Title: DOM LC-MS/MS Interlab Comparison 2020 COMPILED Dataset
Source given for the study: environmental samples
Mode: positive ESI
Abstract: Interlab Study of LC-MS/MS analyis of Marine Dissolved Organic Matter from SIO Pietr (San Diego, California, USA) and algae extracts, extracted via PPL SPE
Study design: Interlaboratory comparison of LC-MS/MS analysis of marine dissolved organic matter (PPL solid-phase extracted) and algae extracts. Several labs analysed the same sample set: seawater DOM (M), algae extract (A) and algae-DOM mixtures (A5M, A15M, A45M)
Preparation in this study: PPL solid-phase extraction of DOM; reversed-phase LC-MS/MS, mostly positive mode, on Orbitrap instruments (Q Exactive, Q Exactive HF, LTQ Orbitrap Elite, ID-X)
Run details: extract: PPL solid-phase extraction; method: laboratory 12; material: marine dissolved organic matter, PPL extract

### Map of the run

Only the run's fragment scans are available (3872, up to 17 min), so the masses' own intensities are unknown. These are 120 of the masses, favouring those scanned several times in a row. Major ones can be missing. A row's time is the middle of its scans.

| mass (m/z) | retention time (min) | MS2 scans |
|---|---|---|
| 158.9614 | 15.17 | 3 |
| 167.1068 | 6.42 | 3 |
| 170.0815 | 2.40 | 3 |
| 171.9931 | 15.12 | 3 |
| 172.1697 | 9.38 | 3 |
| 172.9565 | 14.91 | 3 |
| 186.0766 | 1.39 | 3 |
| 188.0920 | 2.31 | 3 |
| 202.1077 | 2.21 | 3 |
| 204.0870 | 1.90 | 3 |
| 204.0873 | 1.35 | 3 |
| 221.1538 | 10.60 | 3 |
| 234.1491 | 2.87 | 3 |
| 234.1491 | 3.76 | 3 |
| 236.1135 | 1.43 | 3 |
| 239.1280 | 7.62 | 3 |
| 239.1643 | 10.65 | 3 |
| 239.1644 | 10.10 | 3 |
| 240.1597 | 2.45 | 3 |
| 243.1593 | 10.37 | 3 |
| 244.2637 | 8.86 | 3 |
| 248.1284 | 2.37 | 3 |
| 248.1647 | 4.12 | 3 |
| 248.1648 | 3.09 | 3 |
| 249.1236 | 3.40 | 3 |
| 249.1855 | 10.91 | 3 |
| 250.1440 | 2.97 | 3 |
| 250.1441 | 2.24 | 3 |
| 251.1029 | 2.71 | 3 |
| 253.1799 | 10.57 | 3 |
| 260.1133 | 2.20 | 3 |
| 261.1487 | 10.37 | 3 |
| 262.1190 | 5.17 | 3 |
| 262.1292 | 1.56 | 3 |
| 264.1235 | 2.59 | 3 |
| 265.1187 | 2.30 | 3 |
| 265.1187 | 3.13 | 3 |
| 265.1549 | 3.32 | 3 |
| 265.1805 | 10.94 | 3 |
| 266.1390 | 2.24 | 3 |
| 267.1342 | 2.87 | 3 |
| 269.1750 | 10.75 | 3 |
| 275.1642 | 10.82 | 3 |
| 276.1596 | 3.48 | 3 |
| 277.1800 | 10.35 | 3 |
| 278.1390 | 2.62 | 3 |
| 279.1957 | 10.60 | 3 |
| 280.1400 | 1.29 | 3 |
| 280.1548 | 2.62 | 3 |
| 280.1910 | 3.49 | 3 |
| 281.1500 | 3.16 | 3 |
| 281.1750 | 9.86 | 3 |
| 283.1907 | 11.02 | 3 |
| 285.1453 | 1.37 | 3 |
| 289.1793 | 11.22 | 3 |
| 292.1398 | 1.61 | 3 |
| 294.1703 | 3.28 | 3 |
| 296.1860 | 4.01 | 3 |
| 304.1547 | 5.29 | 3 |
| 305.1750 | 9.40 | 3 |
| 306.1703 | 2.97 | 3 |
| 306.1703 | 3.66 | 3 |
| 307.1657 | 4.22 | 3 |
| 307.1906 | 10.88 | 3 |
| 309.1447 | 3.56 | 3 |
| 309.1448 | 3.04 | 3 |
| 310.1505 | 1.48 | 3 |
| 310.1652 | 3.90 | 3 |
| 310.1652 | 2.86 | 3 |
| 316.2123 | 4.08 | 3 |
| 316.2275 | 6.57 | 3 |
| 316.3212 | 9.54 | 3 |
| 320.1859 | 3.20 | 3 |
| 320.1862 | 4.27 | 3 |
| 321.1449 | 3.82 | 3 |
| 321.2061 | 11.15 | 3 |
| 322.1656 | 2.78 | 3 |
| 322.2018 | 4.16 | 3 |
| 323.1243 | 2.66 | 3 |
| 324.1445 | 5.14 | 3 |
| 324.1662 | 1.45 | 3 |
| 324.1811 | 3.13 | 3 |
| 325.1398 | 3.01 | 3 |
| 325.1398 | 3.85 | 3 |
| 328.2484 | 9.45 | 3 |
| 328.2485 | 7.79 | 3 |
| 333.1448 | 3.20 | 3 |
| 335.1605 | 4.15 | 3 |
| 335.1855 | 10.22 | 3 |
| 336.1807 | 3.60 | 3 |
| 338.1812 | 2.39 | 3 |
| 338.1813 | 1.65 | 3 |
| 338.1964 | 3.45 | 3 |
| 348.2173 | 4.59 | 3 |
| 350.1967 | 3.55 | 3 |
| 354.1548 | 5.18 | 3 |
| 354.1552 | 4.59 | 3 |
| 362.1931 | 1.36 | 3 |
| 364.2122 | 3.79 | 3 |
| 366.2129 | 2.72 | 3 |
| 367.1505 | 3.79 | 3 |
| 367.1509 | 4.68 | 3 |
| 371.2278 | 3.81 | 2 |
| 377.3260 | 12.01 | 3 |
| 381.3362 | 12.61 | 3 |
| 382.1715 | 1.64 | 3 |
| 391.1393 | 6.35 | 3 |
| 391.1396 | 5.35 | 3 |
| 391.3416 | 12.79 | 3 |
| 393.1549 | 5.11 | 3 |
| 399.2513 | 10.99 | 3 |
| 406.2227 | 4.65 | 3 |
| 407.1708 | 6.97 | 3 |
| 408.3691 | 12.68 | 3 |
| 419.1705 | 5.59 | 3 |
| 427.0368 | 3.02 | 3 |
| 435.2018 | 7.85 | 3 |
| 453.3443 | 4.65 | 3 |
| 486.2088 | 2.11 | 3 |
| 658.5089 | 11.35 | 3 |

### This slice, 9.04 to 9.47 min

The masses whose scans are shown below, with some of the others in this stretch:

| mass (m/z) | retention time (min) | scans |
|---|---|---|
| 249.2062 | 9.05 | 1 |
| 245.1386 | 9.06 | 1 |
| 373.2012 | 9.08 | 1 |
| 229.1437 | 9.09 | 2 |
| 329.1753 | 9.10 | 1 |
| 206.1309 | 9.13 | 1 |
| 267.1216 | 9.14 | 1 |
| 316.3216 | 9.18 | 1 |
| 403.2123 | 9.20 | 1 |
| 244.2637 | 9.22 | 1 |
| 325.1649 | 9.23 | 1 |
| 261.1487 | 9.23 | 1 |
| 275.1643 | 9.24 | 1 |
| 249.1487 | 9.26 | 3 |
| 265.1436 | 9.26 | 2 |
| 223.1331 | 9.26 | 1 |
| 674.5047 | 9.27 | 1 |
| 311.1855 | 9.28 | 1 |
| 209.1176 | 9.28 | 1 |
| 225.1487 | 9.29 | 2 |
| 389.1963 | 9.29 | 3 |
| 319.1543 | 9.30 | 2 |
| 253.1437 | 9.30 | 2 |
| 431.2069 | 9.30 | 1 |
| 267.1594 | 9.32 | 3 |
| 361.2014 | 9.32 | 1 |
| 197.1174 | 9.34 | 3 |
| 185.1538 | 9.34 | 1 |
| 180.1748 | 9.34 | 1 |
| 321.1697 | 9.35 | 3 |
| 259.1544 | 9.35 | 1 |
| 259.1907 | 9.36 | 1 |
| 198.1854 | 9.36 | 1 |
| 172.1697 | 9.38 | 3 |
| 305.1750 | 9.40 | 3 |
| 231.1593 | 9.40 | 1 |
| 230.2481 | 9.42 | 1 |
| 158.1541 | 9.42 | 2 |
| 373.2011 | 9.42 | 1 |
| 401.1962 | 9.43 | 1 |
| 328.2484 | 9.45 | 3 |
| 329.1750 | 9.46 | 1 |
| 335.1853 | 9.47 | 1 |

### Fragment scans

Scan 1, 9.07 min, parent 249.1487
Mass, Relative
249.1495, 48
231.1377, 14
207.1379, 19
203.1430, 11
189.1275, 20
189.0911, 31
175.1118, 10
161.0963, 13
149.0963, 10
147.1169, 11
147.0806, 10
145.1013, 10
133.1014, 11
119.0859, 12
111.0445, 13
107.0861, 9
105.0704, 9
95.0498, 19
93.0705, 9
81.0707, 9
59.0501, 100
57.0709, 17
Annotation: The ion is C15H21O3+. (p = 1.00).
Peak assignments: 249.1495: precursor; 231.1377: C15H19O2+; 207.1379: C13H19O2+; 203.1430: C14H19O+; 189.1275: C13H17O+; 189.0911: C12H13O2+; 175.1118: C12H15O+; 161.0963: C11H13O+; 149.0963: C10H13O+; 147.1169: C11H15+; 147.0806: C10H11O+; 145.1013: C11H13+; 119.0859: C9H11+; 111.0445: C6H7O2+; 107.0861: C8H11+; 105.0704: C8H9+; 95.0498: C6H7O+; 93.0705: C7H9+; 81.0707: C6H9+; 59.0501: C3H7O+; 57.0709: C4H9+

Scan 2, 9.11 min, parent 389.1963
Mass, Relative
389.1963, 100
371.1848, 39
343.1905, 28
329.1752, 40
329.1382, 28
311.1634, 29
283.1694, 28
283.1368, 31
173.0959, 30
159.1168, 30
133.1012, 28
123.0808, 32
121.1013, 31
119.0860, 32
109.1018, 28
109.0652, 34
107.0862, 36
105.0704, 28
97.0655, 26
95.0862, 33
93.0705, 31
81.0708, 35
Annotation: The ion is C22H29O6+. (p = 1.00).
Peak assignments: 389.1963: precursor; 371.1848: C22H27O5+; 343.1905: C21H27O4+; 329.1752: C20H25O4+; 329.1382: C19H21O5+; 283.1694: C19H23O2+; 173.0959: C12H13O+; 159.1168: C12H15+; 119.0860: C9H11+; 109.1018: C8H13+; 109.0652: C7H9O+; 107.0862: C8H11+; 105.0704: C8H9+; 97.0655: C6H9O+; 95.0862: C7H11+; 93.0705: C7H9+; 81.0708: C6H9+

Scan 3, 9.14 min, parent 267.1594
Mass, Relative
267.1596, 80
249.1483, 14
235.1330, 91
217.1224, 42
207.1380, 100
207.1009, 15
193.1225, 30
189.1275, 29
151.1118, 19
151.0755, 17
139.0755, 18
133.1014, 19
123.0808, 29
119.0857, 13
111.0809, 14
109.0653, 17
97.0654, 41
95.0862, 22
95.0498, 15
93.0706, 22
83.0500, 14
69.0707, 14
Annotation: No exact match. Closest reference: Methyl jasmonate, CCC=CCC1C(=O)CCC1CC(=O)OC ([M+H]+ 225.1485), shifted by +42.0106 (+C2H2O). Ion C15H23O4+, neutral C15H22O4. The formula is firmer than the structure.
Peak assignments: 267.1596: precursor; 249.1483: C15H21O3+; 235.1330: C14H19O3+; 217.1224: C14H17O2+; 207.1380: C13H19O2+; 193.1225: C12H17O2+; 189.1275: C13H17O+; 151.1118: C10H15O+; 151.0755: C9H11O2+; 139.0755: C8H11O2+; 119.0857: C9H11+; 111.0809: C7H11O+; 109.0653: C7H9O+; 97.0654: C6H9O+; 95.0862: C7H11+; 95.0498: C6H7O+; 93.0706: C7H9+; 83.0500: C5H7O+; 69.0707: C5H9+

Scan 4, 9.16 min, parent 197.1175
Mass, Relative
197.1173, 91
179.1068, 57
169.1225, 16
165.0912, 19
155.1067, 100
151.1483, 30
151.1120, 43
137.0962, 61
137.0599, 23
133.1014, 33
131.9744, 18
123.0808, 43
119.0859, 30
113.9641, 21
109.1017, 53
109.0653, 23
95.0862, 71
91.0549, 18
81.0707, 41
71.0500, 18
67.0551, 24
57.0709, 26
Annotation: The ion is C11H17O3+. (p = 1.00).
Peak assignments: 197.1173: precursor; 179.1068: C11H15O2+; 169.1225: C10H17O2+; 165.0912: C10H13O2+; 155.1067: C9H15O2+; 151.1120: C10H15O+; 137.0962: C9H13O+; 137.0599: C8H9O2+; 119.0859: C9H11+; 109.1017: C8H13+; 109.0653: C7H9O+; 95.0862: C7H11+; 91.0549: C7H7+; 81.0707: C6H9+; 71.0500: C4H7O+; 67.0551: C5H7+; 57.0709: C4H9+

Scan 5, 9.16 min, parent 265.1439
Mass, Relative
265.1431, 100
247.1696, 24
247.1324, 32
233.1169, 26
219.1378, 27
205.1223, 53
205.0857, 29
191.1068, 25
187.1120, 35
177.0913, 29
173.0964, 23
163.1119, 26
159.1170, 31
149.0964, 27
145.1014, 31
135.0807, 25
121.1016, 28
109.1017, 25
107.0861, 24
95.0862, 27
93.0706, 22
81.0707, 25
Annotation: The ion is C15H21O4+. (p = 1.00).
Peak assignments: 265.1431: precursor; 233.1169: C14H17O3+; 219.1378: C14H19O2+; 205.1223: C13H17O2+; 205.0857: C12H13O3+; 191.1068: C12H15O2+; 187.1120: C13H15O+; 177.0913: C11H13O2+; 173.0964: C12H13O+; 163.1119: C11H15O+; 159.1170: C12H15+; 149.0964: C10H13O+; 145.1014: C11H13+; 135.0807: C9H11O+; 109.1017: C8H13+; 107.0861: C8H11+; 95.0862: C7H11+; 93.0706: C7H9+; 81.0707: C6H9+

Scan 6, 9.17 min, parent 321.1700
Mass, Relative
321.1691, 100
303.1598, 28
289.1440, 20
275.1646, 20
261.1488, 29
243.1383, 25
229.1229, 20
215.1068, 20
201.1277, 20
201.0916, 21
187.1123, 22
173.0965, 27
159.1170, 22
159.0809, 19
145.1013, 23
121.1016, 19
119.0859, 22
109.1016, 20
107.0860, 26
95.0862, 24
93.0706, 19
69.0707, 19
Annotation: The ion is C18H25O5+. (p = 0.99).
Peak assignments: 321.1691: precursor; 303.1598: C18H23O4+; 289.1440: C17H21O4+; 275.1646: C17H23O3+; 261.1488: C16H21O3+; 243.1383: C16H19O2+; 229.1229: C15H17O2+; 215.1068: C14H15O2+; 201.1277: C14H17O+; 201.0916: C13H13O2+; 187.1123: C13H15O+; 173.0965: C12H13O+; 159.1170: C12H15+; 159.0809: C11H11O+; 145.1013: C11H13+; 119.0859: C9H11+; 109.1016: C8H13+; 107.0860: C8H11+; 95.0862: C7H11+; 93.0706: C7H9+; 69.0707: C5H9+

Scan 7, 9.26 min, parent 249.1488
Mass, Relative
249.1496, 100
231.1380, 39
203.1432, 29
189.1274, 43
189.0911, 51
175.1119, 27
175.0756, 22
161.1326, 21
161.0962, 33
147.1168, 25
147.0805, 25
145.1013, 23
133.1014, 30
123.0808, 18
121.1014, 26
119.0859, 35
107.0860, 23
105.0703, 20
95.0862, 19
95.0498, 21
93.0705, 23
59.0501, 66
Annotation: The ion is C15H21O3+. (p = 1.00).
Peak assignments: 249.1496: precursor; 231.1380: C15H19O2+; 203.1432: C14H19O+; 189.1274: C13H17O+; 189.0911: C12H13O2+; 175.1119: C12H15O+; 175.0756: C11H11O2+; 161.1326: C12H17+; 161.0962: C11H13O+; 147.1168: C11H15+; 147.0805: C10H11O+; 145.1013: C11H13+; 119.0859: C9H11+; 107.0860: C8H11+; 105.0703: C8H9+; 95.0862: C7H11+; 95.0498: C6H7O+; 93.0705: C7H9+; 59.0501: C3H7O+

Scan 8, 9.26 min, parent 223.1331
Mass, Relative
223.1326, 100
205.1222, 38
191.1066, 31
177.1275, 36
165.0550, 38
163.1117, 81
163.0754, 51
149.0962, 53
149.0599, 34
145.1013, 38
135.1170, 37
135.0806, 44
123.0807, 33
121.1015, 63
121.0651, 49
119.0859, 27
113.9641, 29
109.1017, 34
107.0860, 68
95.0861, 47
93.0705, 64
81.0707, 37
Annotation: The ion is C13H19O3+. (p = 1.00).
Peak assignments: 223.1326: precursor; 205.1222: C13H17O2+; 191.1066: C12H15O2+; 177.1275: C12H17O+; 165.0550: C9H9O3+; 163.1117: C11H15O+; 163.0754: C10H11O2+; 149.0962: C10H13O+; 149.0599: C9H9O2+; 145.1013: C11H13+; 135.1170: C10H15+; 135.0806: C9H11O+; 121.0651: C8H9O+; 119.0859: C9H11+; 109.1017: C8H13+; 107.0860: C8H11+; 95.0861: C7H11+; 93.0705: C7H9+; 81.0707: C6H9+

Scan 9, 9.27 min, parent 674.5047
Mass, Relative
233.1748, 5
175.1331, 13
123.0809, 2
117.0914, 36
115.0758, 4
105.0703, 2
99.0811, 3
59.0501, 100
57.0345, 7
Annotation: C33H68O12, seen as [M+NH4]+; assigned to PPG (11), CC(O)COC(C)COC(C)COC(C)COC(C)COC(C)COC(C)COC(C)COC(C)COC(C)COC(C)CO. (p = 0.93). Class: Organooxygen compounds.
Structure candidates for C33H68O12 [M+NH4]+, most likely first: PPG (11), CC(O)COC(C)COC(C)COC(C)COC(C)COC(C)COC(C)COC(C)COC(C)COC(C)COC(C)CO, p=0.93; none of these, p=0.07
Peak assignments: 233.1748: C12H25O4+; 175.1331: C9H19O3+; 117.0914: C6H13O2+; 59.0501: C3H7O+; 57.0345: C3H5O+

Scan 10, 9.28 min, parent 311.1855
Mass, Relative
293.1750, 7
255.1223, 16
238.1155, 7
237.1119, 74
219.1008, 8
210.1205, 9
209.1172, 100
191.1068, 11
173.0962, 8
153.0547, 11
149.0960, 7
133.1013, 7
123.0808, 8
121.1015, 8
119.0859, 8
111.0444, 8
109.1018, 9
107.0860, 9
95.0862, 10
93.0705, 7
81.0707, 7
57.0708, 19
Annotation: The ion is C17H27O5+. (p = 0.99).
Peak assignments: 293.1750: C17H25O4+; 255.1223: C13H19O5+; 237.1119: C13H17O4+; 209.1172: C12H17O3+; 191.1068: C12H15O2+; 153.0547: C8H9O3+; 149.0960: C10H13O+; 119.0859: C9H11+; 111.0444: C6H7O2+; 109.1018: C8H13+; 107.0860: C8H11+; 95.0862: C7H11+; 93.0705: C7H9+; 81.0707: C6H9+; 57.0708: C4H9+

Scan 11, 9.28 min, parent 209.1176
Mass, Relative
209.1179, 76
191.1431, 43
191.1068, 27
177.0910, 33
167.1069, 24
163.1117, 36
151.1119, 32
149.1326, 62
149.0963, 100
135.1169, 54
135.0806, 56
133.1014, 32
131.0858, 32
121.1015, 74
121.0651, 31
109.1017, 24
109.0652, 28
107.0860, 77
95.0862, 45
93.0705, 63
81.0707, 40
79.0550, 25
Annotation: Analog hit: Dihydrojasmonic Acid | CCCCCC1C(=O)CCC1CC(=O)O | [M+H-2H2O]+ | delta +31.9898 | +O2. That gives C12H17O3+. The formula is firmer than the structure.
Peak assignments: 209.1179: precursor; 191.1068: C12H15O2+; 167.1069: C10H15O2+; 149.0963: C10H13O+; 135.1169: C10H15+; 135.0806: C9H11O+; 131.0858: C10H11+; 121.0651: C8H9O+; 109.1017: C8H13+; 109.0652: C7H9O+; 107.0860: C8H11+; 95.0862: C7H11+; 93.0705: C7H9+; 81.0707: C6H9+; 79.0550: C6H7+

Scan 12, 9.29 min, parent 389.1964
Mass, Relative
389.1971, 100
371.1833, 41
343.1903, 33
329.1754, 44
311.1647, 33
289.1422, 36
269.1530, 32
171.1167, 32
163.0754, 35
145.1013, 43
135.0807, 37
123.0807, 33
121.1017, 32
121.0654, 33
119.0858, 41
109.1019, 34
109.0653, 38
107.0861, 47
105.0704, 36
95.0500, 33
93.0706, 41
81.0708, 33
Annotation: The ion is C22H29O6+. (p = 1.00).
Peak assignments: 389.1971: precursor; 343.1903: C21H27O4+; 329.1754: C20H25O4+; 311.1647: C20H23O3+; 171.1167: C13H15+; 163.0754: C10H11O2+; 145.1013: C11H13+; 135.0807: C9H11O+; 121.0654: C8H9O+; 119.0858: C9H11+; 109.1019: C8H13+; 109.0653: C7H9O+; 107.0861: C8H11+; 105.0704: C8H9+; 95.0500: C6H7O+; 93.0706: C7H9+; 81.0708: C6H9+

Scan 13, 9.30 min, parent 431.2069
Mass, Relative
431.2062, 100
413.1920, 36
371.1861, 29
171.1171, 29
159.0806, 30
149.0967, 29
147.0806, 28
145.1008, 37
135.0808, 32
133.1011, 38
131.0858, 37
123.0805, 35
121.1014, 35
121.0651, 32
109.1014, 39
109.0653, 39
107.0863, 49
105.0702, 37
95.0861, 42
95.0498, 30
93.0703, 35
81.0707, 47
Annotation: The ion is C24H31O7+. (p = 1.00).
Peak assignments: 431.2062: precursor; 371.1861: C22H27O5+; 171.1171: C13H15+; 159.0806: C11H11O+; 149.0967: C10H13O+; 147.0806: C10H11O+; 145.1008: C11H13+; 135.0808: C9H11O+; 131.0858: C10H11+; 121.0651: C8H9O+; 109.1014: C8H13+; 109.0653: C7H9O+; 107.0863: C8H11+; 105.0702: C8H9+; 95.0861: C7H11+; 95.0498: C6H7O+; 93.0703: C7H9+; 81.0707: C6H9+

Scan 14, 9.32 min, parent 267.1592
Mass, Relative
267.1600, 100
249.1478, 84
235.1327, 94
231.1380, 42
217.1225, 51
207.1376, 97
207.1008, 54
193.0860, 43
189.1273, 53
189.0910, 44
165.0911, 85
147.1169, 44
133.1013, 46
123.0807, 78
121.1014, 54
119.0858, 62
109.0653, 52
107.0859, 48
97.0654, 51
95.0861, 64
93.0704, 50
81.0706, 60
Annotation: The ion is C15H23O4+. (p = 1.00).
Peak assignments: 267.1600: precursor; 235.1327: C14H19O3+; 231.1380: C15H19O2+; 217.1225: C14H17O2+; 207.1376: C13H19O2+; 193.0860: C11H13O3+; 189.1273: C13H17O+; 189.0910: C12H13O2+; 165.0911: C10H13O2+; 147.1169: C11H15+; 119.0858: C9H11+; 109.0653: C7H9O+; 107.0859: C8H11+; 97.0654: C6H9O+; 95.0861: C7H11+; 93.0704: C7H9+; 81.0706: C6H9+

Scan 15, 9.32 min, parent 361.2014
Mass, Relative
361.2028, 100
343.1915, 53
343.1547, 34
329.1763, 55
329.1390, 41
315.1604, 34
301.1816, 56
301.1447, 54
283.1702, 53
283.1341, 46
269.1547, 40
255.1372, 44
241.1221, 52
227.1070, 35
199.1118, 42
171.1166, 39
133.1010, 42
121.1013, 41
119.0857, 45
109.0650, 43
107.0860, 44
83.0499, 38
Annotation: The ion is C21H29O5+. (p = 0.99).
Peak assignments: 361.2028: precursor; 343.1915: C21H27O4+; 329.1763: C20H25O4+; 315.1604: C19H23O4+; 301.1816: C19H25O3+; 301.1447: C18H21O4+; 283.1702: C19H23O2+; 283.1341: C18H19O3+; 269.1547: C18H21O2+; 241.1221: C16H17O2+; 227.1070: C15H15O2+; 199.1118: C14H15O+; 171.1166: C13H15+; 119.0857: C9H11+; 109.0650: C7H9O+; 107.0860: C8H11+; 83.0499: C5H7O+

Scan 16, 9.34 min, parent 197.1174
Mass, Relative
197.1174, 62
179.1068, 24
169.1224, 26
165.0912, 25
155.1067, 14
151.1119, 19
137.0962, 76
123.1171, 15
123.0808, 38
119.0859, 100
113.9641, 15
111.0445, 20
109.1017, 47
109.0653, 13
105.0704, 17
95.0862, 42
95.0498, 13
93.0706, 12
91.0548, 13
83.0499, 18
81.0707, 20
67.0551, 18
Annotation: The ion is C11H17O3+. (p = 1.00).
Peak assignments: 197.1174: precursor; 179.1068: C11H15O2+; 169.1224: C10H17O2+; 165.0912: C10H13O2+; 155.1067: C9H15O2+; 151.1119: C10H15O+; 137.0962: C9H13O+; 123.1171: C9H15+; 119.0859: C9H11+; 111.0445: C6H7O2+; 109.1017: C8H13+; 109.0653: C7H9O+; 105.0704: C8H9+; 95.0862: C7H11+; 95.0498: C6H7O+; 93.0706: C7H9+; 91.0548: C7H7+; 83.0499: C5H7O+; 81.0707: C6H9+; 67.0551: C5H7+

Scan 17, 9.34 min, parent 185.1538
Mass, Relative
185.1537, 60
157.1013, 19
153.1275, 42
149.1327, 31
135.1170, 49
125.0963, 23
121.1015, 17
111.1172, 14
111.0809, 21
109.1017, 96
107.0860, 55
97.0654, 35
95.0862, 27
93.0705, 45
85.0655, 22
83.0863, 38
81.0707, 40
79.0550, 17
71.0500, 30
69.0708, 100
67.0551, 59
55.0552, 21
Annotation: Ion C11H21O2+, likely [M+H]+ of C11H20O2; structure open. (p = 0.91).
Peak assignments: 185.1537: precursor; 153.1275: C10H17O+; 149.1327: C11H17+; 135.1170: C10H15+; 125.0963: C8H13O+; 111.1172: C8H15+; 111.0809: C7H11O+; 109.1017: C8H13+; 107.0860: C8H11+; 97.0654: C6H9O+; 95.0862: C7H11+; 93.0705: C7H9+; 85.0655: C5H9O+; 83.0863: C6H11+; 81.0707: C6H9+; 79.0550: C6H7+; 71.0500: C4H7O+; 69.0708: C5H9+; 67.0551: C5H7+; 55.0552: C4H7+

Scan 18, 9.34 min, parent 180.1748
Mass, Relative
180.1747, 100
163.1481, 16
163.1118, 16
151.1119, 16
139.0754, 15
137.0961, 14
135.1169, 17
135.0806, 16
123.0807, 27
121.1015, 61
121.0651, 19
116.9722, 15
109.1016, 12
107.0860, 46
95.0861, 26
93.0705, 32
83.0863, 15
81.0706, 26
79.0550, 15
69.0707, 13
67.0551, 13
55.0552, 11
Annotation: The ion is C12H22N+. (p = 1.00).
Peak assignments: 180.1747: precursor; 163.1481: C12H19+; 135.1169: C10H15+; 109.1016: C8H13+; 107.0860: C8H11+; 95.0861: C7H11+; 93.0705: C7H9+; 83.0863: C6H11+; 81.0706: C6H9+; 79.0550: C6H7+; 69.0707: C5H9+; 67.0551: C5H7+; 55.0552: C4H7+

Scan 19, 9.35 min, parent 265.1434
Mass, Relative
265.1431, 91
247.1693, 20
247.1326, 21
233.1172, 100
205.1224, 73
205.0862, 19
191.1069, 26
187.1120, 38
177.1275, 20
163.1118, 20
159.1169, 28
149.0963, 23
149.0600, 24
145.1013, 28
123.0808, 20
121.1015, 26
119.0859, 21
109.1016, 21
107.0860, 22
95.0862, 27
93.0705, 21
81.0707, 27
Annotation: The ion is C15H21O4+. (p = 1.00).
Peak assignments: 265.1431: precursor; 247.1326: C15H19O3+; 233.1172: C14H17O3+; 205.1224: C13H17O2+; 205.0862: C12H13O3+; 191.1069: C12H15O2+; 187.1120: C13H15O+; 177.1275: C12H17O+; 163.1118: C11H15O+; 159.1169: C12H15+; 149.0963: C10H13O+; 149.0600: C9H9O2+; 145.1013: C11H13+; 119.0859: C9H11+; 109.1016: C8H13+; 107.0860: C8H11+; 95.0862: C7H11+; 93.0705: C7H9+; 81.0707: C6H9+

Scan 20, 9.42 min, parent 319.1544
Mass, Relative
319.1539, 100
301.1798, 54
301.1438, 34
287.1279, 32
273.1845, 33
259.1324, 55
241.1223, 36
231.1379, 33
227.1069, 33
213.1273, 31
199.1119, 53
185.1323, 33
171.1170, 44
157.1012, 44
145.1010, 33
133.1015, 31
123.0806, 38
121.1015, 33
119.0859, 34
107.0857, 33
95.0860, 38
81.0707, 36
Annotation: The ion is C18H23O5+. (p = 0.98).
Peak assignments: 319.1539: precursor; 301.1438: C18H21O4+; 287.1279: C17H19O4+; 259.1324: C16H19O3+; 241.1223: C16H17O2+; 231.1379: C15H19O2+; 227.1069: C15H15O2+; 213.1273: C15H17O+; 199.1119: C14H15O+; 185.1323: C14H17+; 171.1170: C13H15+; 157.1012: C12H13+; 145.1010: C11H13+; 119.0859: C9H11+; 107.0857: C8H11+; 95.0860: C7H11+; 81.0707: C6H9+

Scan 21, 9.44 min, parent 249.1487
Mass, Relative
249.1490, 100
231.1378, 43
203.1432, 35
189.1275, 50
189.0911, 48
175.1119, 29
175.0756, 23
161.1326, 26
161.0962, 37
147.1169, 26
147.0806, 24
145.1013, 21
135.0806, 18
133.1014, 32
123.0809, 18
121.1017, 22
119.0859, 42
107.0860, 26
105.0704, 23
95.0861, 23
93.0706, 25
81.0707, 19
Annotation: The ion is C15H21O3+. (p = 1.00).
Peak assignments: 249.1490: precursor; 231.1378: C15H19O2+; 203.1432: C14H19O+; 189.1275: C13H17O+; 189.0911: C12H13O2+; 175.1119: C12H15O+; 175.0756: C11H11O2+; 161.1326: C12H17+; 161.0962: C11H13O+; 147.1169: C11H15+; 147.0806: C10H11O+; 145.1013: C11H13+; 135.0806: C9H11O+; 119.0859: C9H11+; 107.0860: C8H11+; 105.0704: C8H9+; 95.0861: C7H11+; 93.0706: C7H9+; 81.0707: C6H9+

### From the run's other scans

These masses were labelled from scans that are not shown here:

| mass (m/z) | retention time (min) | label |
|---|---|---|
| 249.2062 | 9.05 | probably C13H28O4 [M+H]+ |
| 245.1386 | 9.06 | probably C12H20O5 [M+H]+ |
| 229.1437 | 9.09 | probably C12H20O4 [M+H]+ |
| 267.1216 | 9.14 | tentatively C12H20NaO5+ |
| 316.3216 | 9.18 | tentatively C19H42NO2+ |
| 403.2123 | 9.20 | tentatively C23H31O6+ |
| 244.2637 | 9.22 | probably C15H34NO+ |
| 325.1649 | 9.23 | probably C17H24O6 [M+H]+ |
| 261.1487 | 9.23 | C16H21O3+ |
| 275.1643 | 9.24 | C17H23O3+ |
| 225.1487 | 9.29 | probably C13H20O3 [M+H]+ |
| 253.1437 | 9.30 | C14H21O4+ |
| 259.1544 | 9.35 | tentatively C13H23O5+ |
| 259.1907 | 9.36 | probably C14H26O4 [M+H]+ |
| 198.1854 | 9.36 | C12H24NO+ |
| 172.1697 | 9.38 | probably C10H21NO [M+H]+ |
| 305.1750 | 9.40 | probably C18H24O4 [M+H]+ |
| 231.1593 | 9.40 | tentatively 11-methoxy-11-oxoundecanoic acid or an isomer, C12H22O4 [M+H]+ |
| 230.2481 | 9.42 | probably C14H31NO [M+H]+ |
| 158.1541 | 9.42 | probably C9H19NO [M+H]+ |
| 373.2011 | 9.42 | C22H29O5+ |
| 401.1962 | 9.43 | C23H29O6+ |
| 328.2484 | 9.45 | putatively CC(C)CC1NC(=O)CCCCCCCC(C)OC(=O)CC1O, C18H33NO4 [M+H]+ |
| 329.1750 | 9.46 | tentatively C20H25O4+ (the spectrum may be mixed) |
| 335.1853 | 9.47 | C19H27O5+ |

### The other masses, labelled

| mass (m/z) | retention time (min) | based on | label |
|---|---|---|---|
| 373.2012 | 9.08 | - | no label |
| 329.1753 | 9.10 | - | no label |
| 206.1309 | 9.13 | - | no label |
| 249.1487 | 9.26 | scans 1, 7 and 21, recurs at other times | C15H21O3+ (perhaps background, or a peak's tail) |
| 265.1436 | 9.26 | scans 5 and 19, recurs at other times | C15H21O4+ (perhaps background, or a peak's tail) |
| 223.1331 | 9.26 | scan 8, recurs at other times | C13H19O3+ (perhaps background, or a peak's tail) |
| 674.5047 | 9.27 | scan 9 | PPG (11), C33H68O12 [M+NH4]+, usually a lab contaminant |
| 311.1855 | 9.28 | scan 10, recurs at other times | C17H27O5+ (perhaps background, or a peak's tail) |
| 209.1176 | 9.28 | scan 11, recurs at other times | C12H17O3+ (perhaps background, or a peak's tail) |
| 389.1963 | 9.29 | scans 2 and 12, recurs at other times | C22H29O6+ (perhaps background, or a peak's tail) |
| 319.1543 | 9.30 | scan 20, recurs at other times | C18H23O5+ (perhaps background, or a peak's tail) |
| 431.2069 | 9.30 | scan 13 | C24H31O7+ |
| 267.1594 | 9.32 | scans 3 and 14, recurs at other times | probably C15H22O4 [M+H]+ (perhaps background, or a peak's tail) |
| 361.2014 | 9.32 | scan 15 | C21H29O5+ |
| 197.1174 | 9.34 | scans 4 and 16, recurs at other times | C11H17O3+ (perhaps background, or a peak's tail) |
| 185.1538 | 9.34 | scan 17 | probably C11H20O2 [M+H]+ |
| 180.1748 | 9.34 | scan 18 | C12H22N+ |
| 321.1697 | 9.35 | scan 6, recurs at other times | C18H25O5+ (perhaps background, or a peak's tail) |